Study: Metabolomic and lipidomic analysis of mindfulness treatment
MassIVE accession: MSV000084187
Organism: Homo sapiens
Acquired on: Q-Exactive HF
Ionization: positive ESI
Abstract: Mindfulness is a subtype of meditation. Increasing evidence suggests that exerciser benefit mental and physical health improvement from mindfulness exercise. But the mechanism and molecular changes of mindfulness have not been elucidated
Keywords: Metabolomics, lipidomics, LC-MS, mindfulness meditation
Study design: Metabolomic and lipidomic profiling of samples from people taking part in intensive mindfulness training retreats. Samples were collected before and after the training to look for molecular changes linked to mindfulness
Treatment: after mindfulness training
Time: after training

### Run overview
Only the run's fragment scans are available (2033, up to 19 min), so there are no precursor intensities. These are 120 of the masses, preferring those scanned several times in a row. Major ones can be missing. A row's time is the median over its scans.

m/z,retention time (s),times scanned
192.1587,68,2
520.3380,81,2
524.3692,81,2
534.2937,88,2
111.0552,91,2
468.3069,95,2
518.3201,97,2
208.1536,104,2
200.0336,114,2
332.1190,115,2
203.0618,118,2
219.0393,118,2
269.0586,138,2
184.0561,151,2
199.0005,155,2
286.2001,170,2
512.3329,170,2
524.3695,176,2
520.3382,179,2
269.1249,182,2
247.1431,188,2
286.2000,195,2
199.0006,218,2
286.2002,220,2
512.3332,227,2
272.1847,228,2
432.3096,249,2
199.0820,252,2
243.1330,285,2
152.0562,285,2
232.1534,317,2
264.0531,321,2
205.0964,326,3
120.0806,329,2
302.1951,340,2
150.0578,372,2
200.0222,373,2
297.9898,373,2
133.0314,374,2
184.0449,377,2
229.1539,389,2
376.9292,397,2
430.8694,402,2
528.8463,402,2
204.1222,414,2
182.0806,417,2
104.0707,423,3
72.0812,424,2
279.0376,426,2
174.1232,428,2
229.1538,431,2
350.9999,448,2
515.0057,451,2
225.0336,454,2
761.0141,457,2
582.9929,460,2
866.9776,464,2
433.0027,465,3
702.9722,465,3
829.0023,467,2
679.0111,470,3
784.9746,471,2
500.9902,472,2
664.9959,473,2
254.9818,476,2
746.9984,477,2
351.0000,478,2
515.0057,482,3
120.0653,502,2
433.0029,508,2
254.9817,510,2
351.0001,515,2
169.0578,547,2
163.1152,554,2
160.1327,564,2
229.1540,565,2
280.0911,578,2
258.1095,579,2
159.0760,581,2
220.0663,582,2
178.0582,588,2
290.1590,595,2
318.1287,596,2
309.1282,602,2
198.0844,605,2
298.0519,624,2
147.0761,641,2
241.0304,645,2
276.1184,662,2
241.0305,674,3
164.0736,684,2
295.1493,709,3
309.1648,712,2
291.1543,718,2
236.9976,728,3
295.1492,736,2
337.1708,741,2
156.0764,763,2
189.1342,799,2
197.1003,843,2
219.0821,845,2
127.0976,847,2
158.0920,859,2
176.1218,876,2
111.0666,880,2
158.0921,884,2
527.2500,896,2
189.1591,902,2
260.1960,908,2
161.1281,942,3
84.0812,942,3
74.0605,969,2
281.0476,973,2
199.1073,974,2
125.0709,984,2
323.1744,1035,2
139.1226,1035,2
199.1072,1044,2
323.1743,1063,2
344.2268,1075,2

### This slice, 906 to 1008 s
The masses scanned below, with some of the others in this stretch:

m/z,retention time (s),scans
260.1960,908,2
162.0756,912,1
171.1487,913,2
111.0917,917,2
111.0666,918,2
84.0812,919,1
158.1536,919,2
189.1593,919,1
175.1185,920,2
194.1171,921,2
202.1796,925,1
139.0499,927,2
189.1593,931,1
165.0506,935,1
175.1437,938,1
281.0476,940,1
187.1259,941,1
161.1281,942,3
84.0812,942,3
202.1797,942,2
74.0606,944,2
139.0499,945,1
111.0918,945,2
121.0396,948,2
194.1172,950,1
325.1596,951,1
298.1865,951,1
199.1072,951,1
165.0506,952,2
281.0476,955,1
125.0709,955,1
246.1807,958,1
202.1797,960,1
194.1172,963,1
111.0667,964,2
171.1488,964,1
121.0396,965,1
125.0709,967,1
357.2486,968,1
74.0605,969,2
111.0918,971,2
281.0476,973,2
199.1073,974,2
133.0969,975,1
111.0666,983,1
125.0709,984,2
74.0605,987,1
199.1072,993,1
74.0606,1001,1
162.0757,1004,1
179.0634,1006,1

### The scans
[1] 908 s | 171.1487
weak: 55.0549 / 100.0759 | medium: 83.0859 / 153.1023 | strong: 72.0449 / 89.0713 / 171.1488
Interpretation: Likely formula C9H18N2O ([M+H]+, ion C9H19N2O+). Confidence 0.90.
Peak formulas, by exact mass:
  m/z 55.0549 C4H7+
  m/z 72.0449 C3H6NO+ (C6H13N lost)
  m/z 83.0859 C6H11+ (C3H8N2O lost)
  m/z 89.0713 C3H9N2O+ (C6H10 lost)
  m/z 100.0759 C5H10NO+ (C4H9N lost)
  m/z 171.1488 C9H19N2O+ precursor
Possible structures for C9H18N2O [M+H]+ (probability):
  3-Cyclohexyl-1,1-dimethylurea, CN(C)C(=O)NC1CCCCC1: 0.28
  something else: 0.72

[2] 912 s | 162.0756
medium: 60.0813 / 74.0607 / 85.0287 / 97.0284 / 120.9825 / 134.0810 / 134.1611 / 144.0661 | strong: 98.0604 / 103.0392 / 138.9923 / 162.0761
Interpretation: Composition C6H12NO4+; not identified further.

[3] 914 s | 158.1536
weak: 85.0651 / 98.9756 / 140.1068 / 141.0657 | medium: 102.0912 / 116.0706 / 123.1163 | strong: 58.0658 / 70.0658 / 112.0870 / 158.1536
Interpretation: Likely formula C9H19NO ([M+H]+, ion C9H20NO+). Confidence 0.85.
Peak formulas, by exact mass:
  m/z 58.0658 C3H8N+
  m/z 70.0658 C4H8N+ (C5H12O lost)
  m/z 85.0651 C5H9O+ (C4H11N lost)
  m/z 102.0912 C5H12NO+ (C4H8 lost)
  m/z 123.1163 C9H15+ (H2O + NH3 lost)
  m/z 158.1536 C9H20NO+ precursor
Possible structures for C9H19NO [M+H]+ (probability):
  2,2,6,6-Tetramethyl-4-piperidinol, CC1(C)CC(O)CC(C)(C)N1: 0.28
  something else: 0.72

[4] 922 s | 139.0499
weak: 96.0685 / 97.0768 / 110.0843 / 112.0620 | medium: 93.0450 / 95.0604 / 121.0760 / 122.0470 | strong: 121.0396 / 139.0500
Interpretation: Tentatively Urocanic acid, O=C(O)C=Cc1cnc[nH]1 (C6H6N2O2, [M+H]+). Confidence 0.50. Class: Azoles.
Peak formulas, by exact mass:
  m/z 93.0450 C5H5N2+ (CH2O2 lost)
  m/z 95.0604 C5H7N2+ (CO2 lost)
  m/z 121.0396 C6H5N2O+ (H2O lost)
  m/z 139.0500 C6H7N2O2+ precursor
Possible structures for C6H6N2O2 [M+H]+ (probability):
  Urocanic acid, O=C(O)C=Cc1cnc[nH]1: 0.50
  something else: 0.50

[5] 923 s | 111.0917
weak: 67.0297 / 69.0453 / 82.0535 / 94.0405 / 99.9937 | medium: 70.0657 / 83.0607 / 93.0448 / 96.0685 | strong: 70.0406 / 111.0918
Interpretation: Best ion formula, uncertain: C6H11N2+.

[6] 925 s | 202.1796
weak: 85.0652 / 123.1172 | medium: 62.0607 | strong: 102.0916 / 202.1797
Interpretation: [M+H]+ of C11H23NO2; a weak lead is 4-Hydroxy-1-(2-hydroxyethyl)-2,2,6,6-tetramethylpiperidine, CC1(C)CC(O)CC(C)(C)N1CCO or something close to it. Confidence 0.53. Class: Piperidines.
Peak formulas, by exact mass:
  m/z 62.0607 C2H8NO+
  m/z 85.0652 C5H9O+
  m/z 102.0916 C5H12NO+
  m/z 202.1797 C11H24NO2+ precursor
Possible structures for C11H23NO2 [M+H]+ (probability):
  4-Hydroxy-1-(2-hydroxyethyl)-2,2,6,6-tetramethylpiperidine, CC1(C)CC(O)CC(C)(C)N1CCO: 0.39
  1-(2-hydroxyethyl)-2,2,5,6-tetramethylpiperidin-4-ol, CC1C(O)CC(C)(C)N(CCO)C1C: 0.04
  1-(2-hydroxyethyl)-2,2,5,5-tetramethylpiperidin-4-ol, CC1(C)CN(CCO)C(C)(C)CC1O: 0.04
  something else: 0.53

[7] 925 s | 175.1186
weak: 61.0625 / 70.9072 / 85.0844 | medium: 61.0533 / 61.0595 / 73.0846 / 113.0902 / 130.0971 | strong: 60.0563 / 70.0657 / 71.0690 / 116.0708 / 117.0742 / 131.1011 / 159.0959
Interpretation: Composition C6H15N4O2+; not identified further. Some main peaks are unassigned, so the spectrum may be mixed.

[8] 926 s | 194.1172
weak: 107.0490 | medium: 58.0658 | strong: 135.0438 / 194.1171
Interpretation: Tentatively (4-carboxyphenyl)methyl-trimethylazanium, C[N+](C)(C)Cc1ccc(C(=O)O)cc1 (C11H16NO2, [M]+). Confidence 0.58.
Peak formulas, by exact mass:
  m/z 58.0658 C3H8N+
  m/z 107.0490 C7H7O+ (C4H9NO lost)
  m/z 135.0438 C8H7O2+ (C3H9N lost)
  m/z 194.1171 C11H16NO2+ precursor
Possible structures for C11H16NO2 [M]+ (probability):
  (4-carboxyphenyl)methyl-trimethylazanium, C[N+](C)(C)Cc1ccc(C(=O)O)cc1: 0.58
  (3-carboxyphenyl)methyl-trimethylazanium, C[N+](C)(C)Cc1cccc(C(=O)O)c1: 0.06
  something else: 0.36

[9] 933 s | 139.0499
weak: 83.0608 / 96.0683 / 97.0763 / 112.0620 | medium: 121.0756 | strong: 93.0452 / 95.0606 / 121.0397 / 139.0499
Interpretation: Tentatively Urocanic acid, O=C(O)C=Cc1cnc[nH]1 (C6H6N2O2, [M+H]+). Confidence 0.50. Class: Azoles.
Peak formulas, by exact mass:
  m/z 93.0452 C5H5N2+ (CH2O2 lost)
  m/z 95.0606 C5H7N2+ (CO2 lost)
  m/z 121.0397 C6H5N2O+ (H2O lost)
  m/z 139.0499 C6H7N2O2+ precursor
Possible structures for C6H6N2O2 [M+H]+ (probability):
  Urocanic acid, O=C(O)C=Cc1cnc[nH]1: 0.50
  something else: 0.50

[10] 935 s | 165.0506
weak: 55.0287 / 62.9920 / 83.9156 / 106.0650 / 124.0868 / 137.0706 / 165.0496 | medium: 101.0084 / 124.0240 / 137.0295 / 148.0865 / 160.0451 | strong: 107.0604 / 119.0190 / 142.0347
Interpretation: Likely magnesium adduct ion: MgC6H9N2O2+. Confidence 0.51.

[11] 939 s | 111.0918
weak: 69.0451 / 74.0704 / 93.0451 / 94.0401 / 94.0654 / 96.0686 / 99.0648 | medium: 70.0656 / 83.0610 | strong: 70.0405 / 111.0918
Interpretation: Best ion formula, uncertain: C6H11N2+.

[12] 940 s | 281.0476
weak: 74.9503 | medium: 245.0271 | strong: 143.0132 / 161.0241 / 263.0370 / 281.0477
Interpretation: Likely calcium adduct ion: CaC15H13O3+. Confidence 0.80.

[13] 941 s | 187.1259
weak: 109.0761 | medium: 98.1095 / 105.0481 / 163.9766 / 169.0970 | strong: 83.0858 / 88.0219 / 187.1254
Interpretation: [M+H]+ of C9H18N2S; a weak lead is 3-cyclohexyl-1,1-dimethylthiourea, CN(C)C(=S)NC1CCCCC1 or something close to it. Confidence 0.52.
Peak formulas, by exact mass:
  m/z 83.0858 C6H11+
  m/z 88.0219 C3H6NS+ (C6H13N lost)
  m/z 105.0481 C3H9N2S+ (C6H10 lost)
  m/z 109.0761 C6H9N2+
  m/z 187.1254 C9H19N2S+ precursor
Possible structures for C9H18N2S [M+H]+ (probability):
  3-cyclohexyl-1,1-dimethylthiourea, CN(C)C(=S)NC1CCCCC1: 0.43
  something else: 0.57

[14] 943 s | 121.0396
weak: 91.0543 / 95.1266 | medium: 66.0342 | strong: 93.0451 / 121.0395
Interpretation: Likely formula C6H4N2O ([M+H]+, ion C6H5N2O+). Confidence 0.85.
Peak formulas, by exact mass:
  m/z 66.0342 C4H4N+ (C2HNO lost)
  m/z 93.0451 C5H5N2+ (CO lost)
  m/z 121.0395 C6H5N2O+ precursor

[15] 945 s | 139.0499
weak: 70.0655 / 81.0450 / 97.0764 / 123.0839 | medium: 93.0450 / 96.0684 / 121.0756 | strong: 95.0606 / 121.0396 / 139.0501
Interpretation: Tentatively Urocanic acid, O=C(O)C=Cc1cnc[nH]1 (C6H6N2O2, [M+H]+). Confidence 0.50. Class: Azoles.
Peak formulas, by exact mass:
  m/z 93.0450 C5H5N2+ (CH2O2 lost)
  m/z 95.0606 C5H7N2+ (CO2 lost)
  m/z 121.0396 C6H5N2O+ (H2O lost)
  m/z 139.0501 C6H7N2O2+ precursor
Possible structures for C6H6N2O2 [M+H]+ (probability):
  Urocanic acid, O=C(O)C=Cc1cnc[nH]1: 0.50
  something else: 0.50

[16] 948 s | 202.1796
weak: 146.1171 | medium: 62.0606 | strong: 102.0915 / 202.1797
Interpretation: [M+H]+ of C11H23NO2; a weak lead is 4-Hydroxy-1-(2-hydroxyethyl)-2,2,6,6-tetramethylpiperidine, CC1(C)CC(O)CC(C)(C)N1CCO or something close to it. Confidence 0.53. Class: Piperidines.
Peak formulas, by exact mass:
  m/z 62.0606 C2H8NO+
  m/z 102.0915 C5H12NO+
  m/z 202.1797 C11H24NO2+ precursor
Possible structures for C11H23NO2 [M+H]+ (probability):
  4-Hydroxy-1-(2-hydroxyethyl)-2,2,6,6-tetramethylpiperidine, CC1(C)CC(O)CC(C)(C)N1CCO: 0.39
  1-(2-hydroxyethyl)-2,2,5,6-tetramethylpiperidin-4-ol, CC1C(O)CC(C)(C)N(CCO)C1C: 0.04
  1-(2-hydroxyethyl)-2,2,5,5-tetramethylpiperidin-4-ol, CC1(C)CN(CCO)C(C)(C)CC1O: 0.04
  something else: 0.53

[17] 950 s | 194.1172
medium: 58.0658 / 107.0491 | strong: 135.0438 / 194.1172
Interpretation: Tentatively (4-carboxyphenyl)methyl-trimethylazanium, C[N+](C)(C)Cc1ccc(C(=O)O)cc1 (C11H16NO2, [M]+). Confidence 0.58.
Peak formulas, by exact mass:
  m/z 58.0658 C3H8N+
  m/z 107.0491 C7H7O+ (C4H9NO lost)
  m/z 135.0438 C8H7O2+ (C3H9N lost)
  m/z 194.1172 C11H16NO2+ precursor
Possible structures for C11H16NO2 [M]+ (probability):
  (4-carboxyphenyl)methyl-trimethylazanium, C[N+](C)(C)Cc1ccc(C(=O)O)cc1: 0.58
  (3-carboxyphenyl)methyl-trimethylazanium, C[N+](C)(C)Cc1cccc(C(=O)O)c1: 0.06
  something else: 0.36

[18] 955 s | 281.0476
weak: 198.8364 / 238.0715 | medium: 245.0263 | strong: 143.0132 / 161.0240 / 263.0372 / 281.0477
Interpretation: Likely calcium adduct ion: CaC15H13O3+. Confidence 0.80.

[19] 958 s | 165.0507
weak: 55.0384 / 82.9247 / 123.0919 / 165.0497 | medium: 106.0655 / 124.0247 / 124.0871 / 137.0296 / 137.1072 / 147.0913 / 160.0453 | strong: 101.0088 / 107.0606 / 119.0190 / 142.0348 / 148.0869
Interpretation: Likely magnesium adduct ion: MgC6H9N2O2+. Confidence 0.51.

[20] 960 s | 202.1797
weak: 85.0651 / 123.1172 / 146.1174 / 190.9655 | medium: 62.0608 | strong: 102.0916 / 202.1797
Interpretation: [M+H]+ of C11H23NO2; a weak lead is 4-Hydroxy-1-(2-hydroxyethyl)-2,2,6,6-tetramethylpiperidine, CC1(C)CC(O)CC(C)(C)N1CCO or something close to it. Confidence 0.53. Class: Piperidines.
Peak formulas, by exact mass:
  m/z 62.0608 C2H8NO+
  m/z 102.0916 C5H12NO+
  m/z 202.1797 C11H24NO2+ precursor
Possible structures for C11H23NO2 [M+H]+ (probability):
  4-Hydroxy-1-(2-hydroxyethyl)-2,2,6,6-tetramethylpiperidine, CC1(C)CC(O)CC(C)(C)N1CCO: 0.39
  1-(2-hydroxyethyl)-2,2,5,6-tetramethylpiperidin-4-ol, CC1C(O)CC(C)(C)N(CCO)C1C: 0.04
  1-(2-hydroxyethyl)-2,2,5,5-tetramethylpiperidin-4-ol, CC1(C)CN(CCO)C(C)(C)CC1O: 0.04
  something else: 0.53

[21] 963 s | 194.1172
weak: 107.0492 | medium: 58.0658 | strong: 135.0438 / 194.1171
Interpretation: Tentatively (4-carboxyphenyl)methyl-trimethylazanium, C[N+](C)(C)Cc1ccc(C(=O)O)cc1 (C11H16NO2, [M]+). Confidence 0.58.
Peak formulas, by exact mass:
  m/z 58.0658 C3H8N+
  m/z 107.0492 C7H7O+ (C4H9NO lost)
  m/z 135.0438 C8H7O2+ (C3H9N lost)
  m/z 194.1171 C11H16NO2+ precursor
Possible structures for C11H16NO2 [M]+ (probability):
  (4-carboxyphenyl)methyl-trimethylazanium, C[N+](C)(C)Cc1ccc(C(=O)O)cc1: 0.58
  (3-carboxyphenyl)methyl-trimethylazanium, C[N+](C)(C)Cc1cccc(C(=O)O)c1: 0.06
  something else: 0.36

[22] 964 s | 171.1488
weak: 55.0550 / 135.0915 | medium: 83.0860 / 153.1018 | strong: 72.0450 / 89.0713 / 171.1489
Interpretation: Likely formula C9H18N2O ([M+H]+, ion C9H19N2O+). Confidence 0.90.
Peak formulas, by exact mass:
  m/z 55.0550 C4H7+
  m/z 72.0450 C3H6NO+ (C6H13N lost)
  m/z 83.0860 C6H11+ (C3H8N2O lost)
  m/z 89.0713 C3H9N2O+ (C6H10 lost)
  m/z 171.1489 C9H19N2O+ precursor
Possible structures for C9H18N2O [M+H]+ (probability):
  3-Cyclohexyl-1,1-dimethylurea, CN(C)C(=O)NC1CCCCC1: 0.28
  something else: 0.72

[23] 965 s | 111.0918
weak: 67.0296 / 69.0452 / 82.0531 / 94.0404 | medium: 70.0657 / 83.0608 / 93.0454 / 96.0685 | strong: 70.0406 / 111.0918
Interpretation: Best ion formula, uncertain: C6H11N2+.

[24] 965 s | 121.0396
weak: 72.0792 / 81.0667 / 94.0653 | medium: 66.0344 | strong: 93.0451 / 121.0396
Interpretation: Likely formula C6H4N2O ([M+H]+, ion C6H5N2O+). Confidence 0.78.
Peak formulas, by exact mass:
  m/z 66.0344 C4H4N+ (C2HNO lost)
  m/z 93.0451 C5H5N2+ (CO lost)
  m/z 121.0396 C6H5N2O+ precursor

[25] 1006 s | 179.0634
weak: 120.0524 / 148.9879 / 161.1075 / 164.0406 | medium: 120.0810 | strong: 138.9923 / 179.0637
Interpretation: By mass alone: 120.0810 C8H10N+.

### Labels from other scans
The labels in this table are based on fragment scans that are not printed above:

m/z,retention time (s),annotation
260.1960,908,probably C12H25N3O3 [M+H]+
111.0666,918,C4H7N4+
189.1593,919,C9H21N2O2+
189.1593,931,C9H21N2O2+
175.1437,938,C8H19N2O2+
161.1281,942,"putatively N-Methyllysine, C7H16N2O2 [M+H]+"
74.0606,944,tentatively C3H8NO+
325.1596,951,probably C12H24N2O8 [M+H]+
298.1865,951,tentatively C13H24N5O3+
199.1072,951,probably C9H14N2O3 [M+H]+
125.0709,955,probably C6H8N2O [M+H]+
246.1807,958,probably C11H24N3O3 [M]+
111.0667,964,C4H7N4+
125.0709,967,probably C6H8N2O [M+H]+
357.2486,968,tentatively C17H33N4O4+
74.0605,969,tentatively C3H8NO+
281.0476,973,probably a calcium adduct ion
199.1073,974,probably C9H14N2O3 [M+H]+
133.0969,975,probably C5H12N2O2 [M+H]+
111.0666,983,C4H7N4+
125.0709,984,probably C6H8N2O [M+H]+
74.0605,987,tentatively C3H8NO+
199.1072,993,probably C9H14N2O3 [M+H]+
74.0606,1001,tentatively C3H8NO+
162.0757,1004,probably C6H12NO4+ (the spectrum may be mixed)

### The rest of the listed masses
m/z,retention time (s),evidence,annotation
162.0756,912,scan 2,probably C6H12NO4+
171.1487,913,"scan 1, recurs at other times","probably C9H18N2O [M+H]+ (perhaps background, or a peak's tail)"
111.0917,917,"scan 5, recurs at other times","tentatively C6H11N2+ (perhaps background, or a peak's tail)"
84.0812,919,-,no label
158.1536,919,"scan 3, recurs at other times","probably C9H19NO [M+H]+ (perhaps background, or a peak's tail)"
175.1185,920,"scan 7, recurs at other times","probably C6H15N4O2+ (the spectrum may be mixed) (perhaps background, or a peak's tail)"
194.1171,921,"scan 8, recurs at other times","tentatively (4-carboxyphenyl)methyl-trimethylazanium, C11H16NO2 [M]+, usually a lab contaminant (perhaps background, or a peak's tail)"
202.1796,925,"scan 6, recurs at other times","tentatively 4-Hydroxy-1-(2-hydroxyethyl)-2,2,6,6-tetramethylpiperidine or an isomer, C11H23NO2 [M+H]+, usually a lab contaminant (perhaps background, or a peak's tail)"
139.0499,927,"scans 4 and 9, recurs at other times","tentatively Urocanic acid, C6H6N2O2 [M+H]+ (perhaps background, or a peak's tail)"
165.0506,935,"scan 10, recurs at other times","probably a magnesium adduct ion (perhaps background, or a peak's tail)"
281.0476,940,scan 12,probably a calcium adduct ion
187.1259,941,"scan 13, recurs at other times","tentatively 3-cyclohexyl-1,1-dimethylthiourea or an isomer, C9H18N2S [M+H]+ (perhaps background, or a peak's tail)"
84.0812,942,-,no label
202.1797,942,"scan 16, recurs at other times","tentatively 4-Hydroxy-1-(2-hydroxyethyl)-2,2,6,6-tetramethylpiperidine or an isomer, C11H23NO2 [M+H]+, usually a lab contaminant (perhaps background, or a peak's tail)"
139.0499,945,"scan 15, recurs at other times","tentatively Urocanic acid, C6H6N2O2 [M+H]+ (perhaps background, or a peak's tail)"
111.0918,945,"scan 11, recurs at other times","tentatively C6H11N2+ (perhaps background, or a peak's tail)"
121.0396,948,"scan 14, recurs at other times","probably C6H4N2O [M+H]+ (perhaps background, or a peak's tail)"
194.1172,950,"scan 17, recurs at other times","tentatively (4-carboxyphenyl)methyl-trimethylazanium, C11H16NO2 [M]+, usually a lab contaminant (perhaps background, or a peak's tail)"
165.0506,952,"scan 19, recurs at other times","probably a magnesium adduct ion (perhaps background, or a peak's tail)"
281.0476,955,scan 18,probably a calcium adduct ion
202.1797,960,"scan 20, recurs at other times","tentatively 4-Hydroxy-1-(2-hydroxyethyl)-2,2,6,6-tetramethylpiperidine or an isomer, C11H23NO2 [M+H]+, usually a lab contaminant (perhaps background, or a peak's tail)"
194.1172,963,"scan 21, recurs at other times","tentatively (4-carboxyphenyl)methyl-trimethylazanium, C11H16NO2 [M]+, usually a lab contaminant (perhaps background, or a peak's tail)"
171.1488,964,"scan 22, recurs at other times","probably C9H18N2O [M+H]+ (perhaps background, or a peak's tail)"
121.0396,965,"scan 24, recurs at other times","probably C6H4N2O [M+H]+ (perhaps background, or a peak's tail)"
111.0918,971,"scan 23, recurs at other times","tentatively C6H11N2+ (perhaps background, or a peak's tail)"
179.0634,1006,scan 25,no label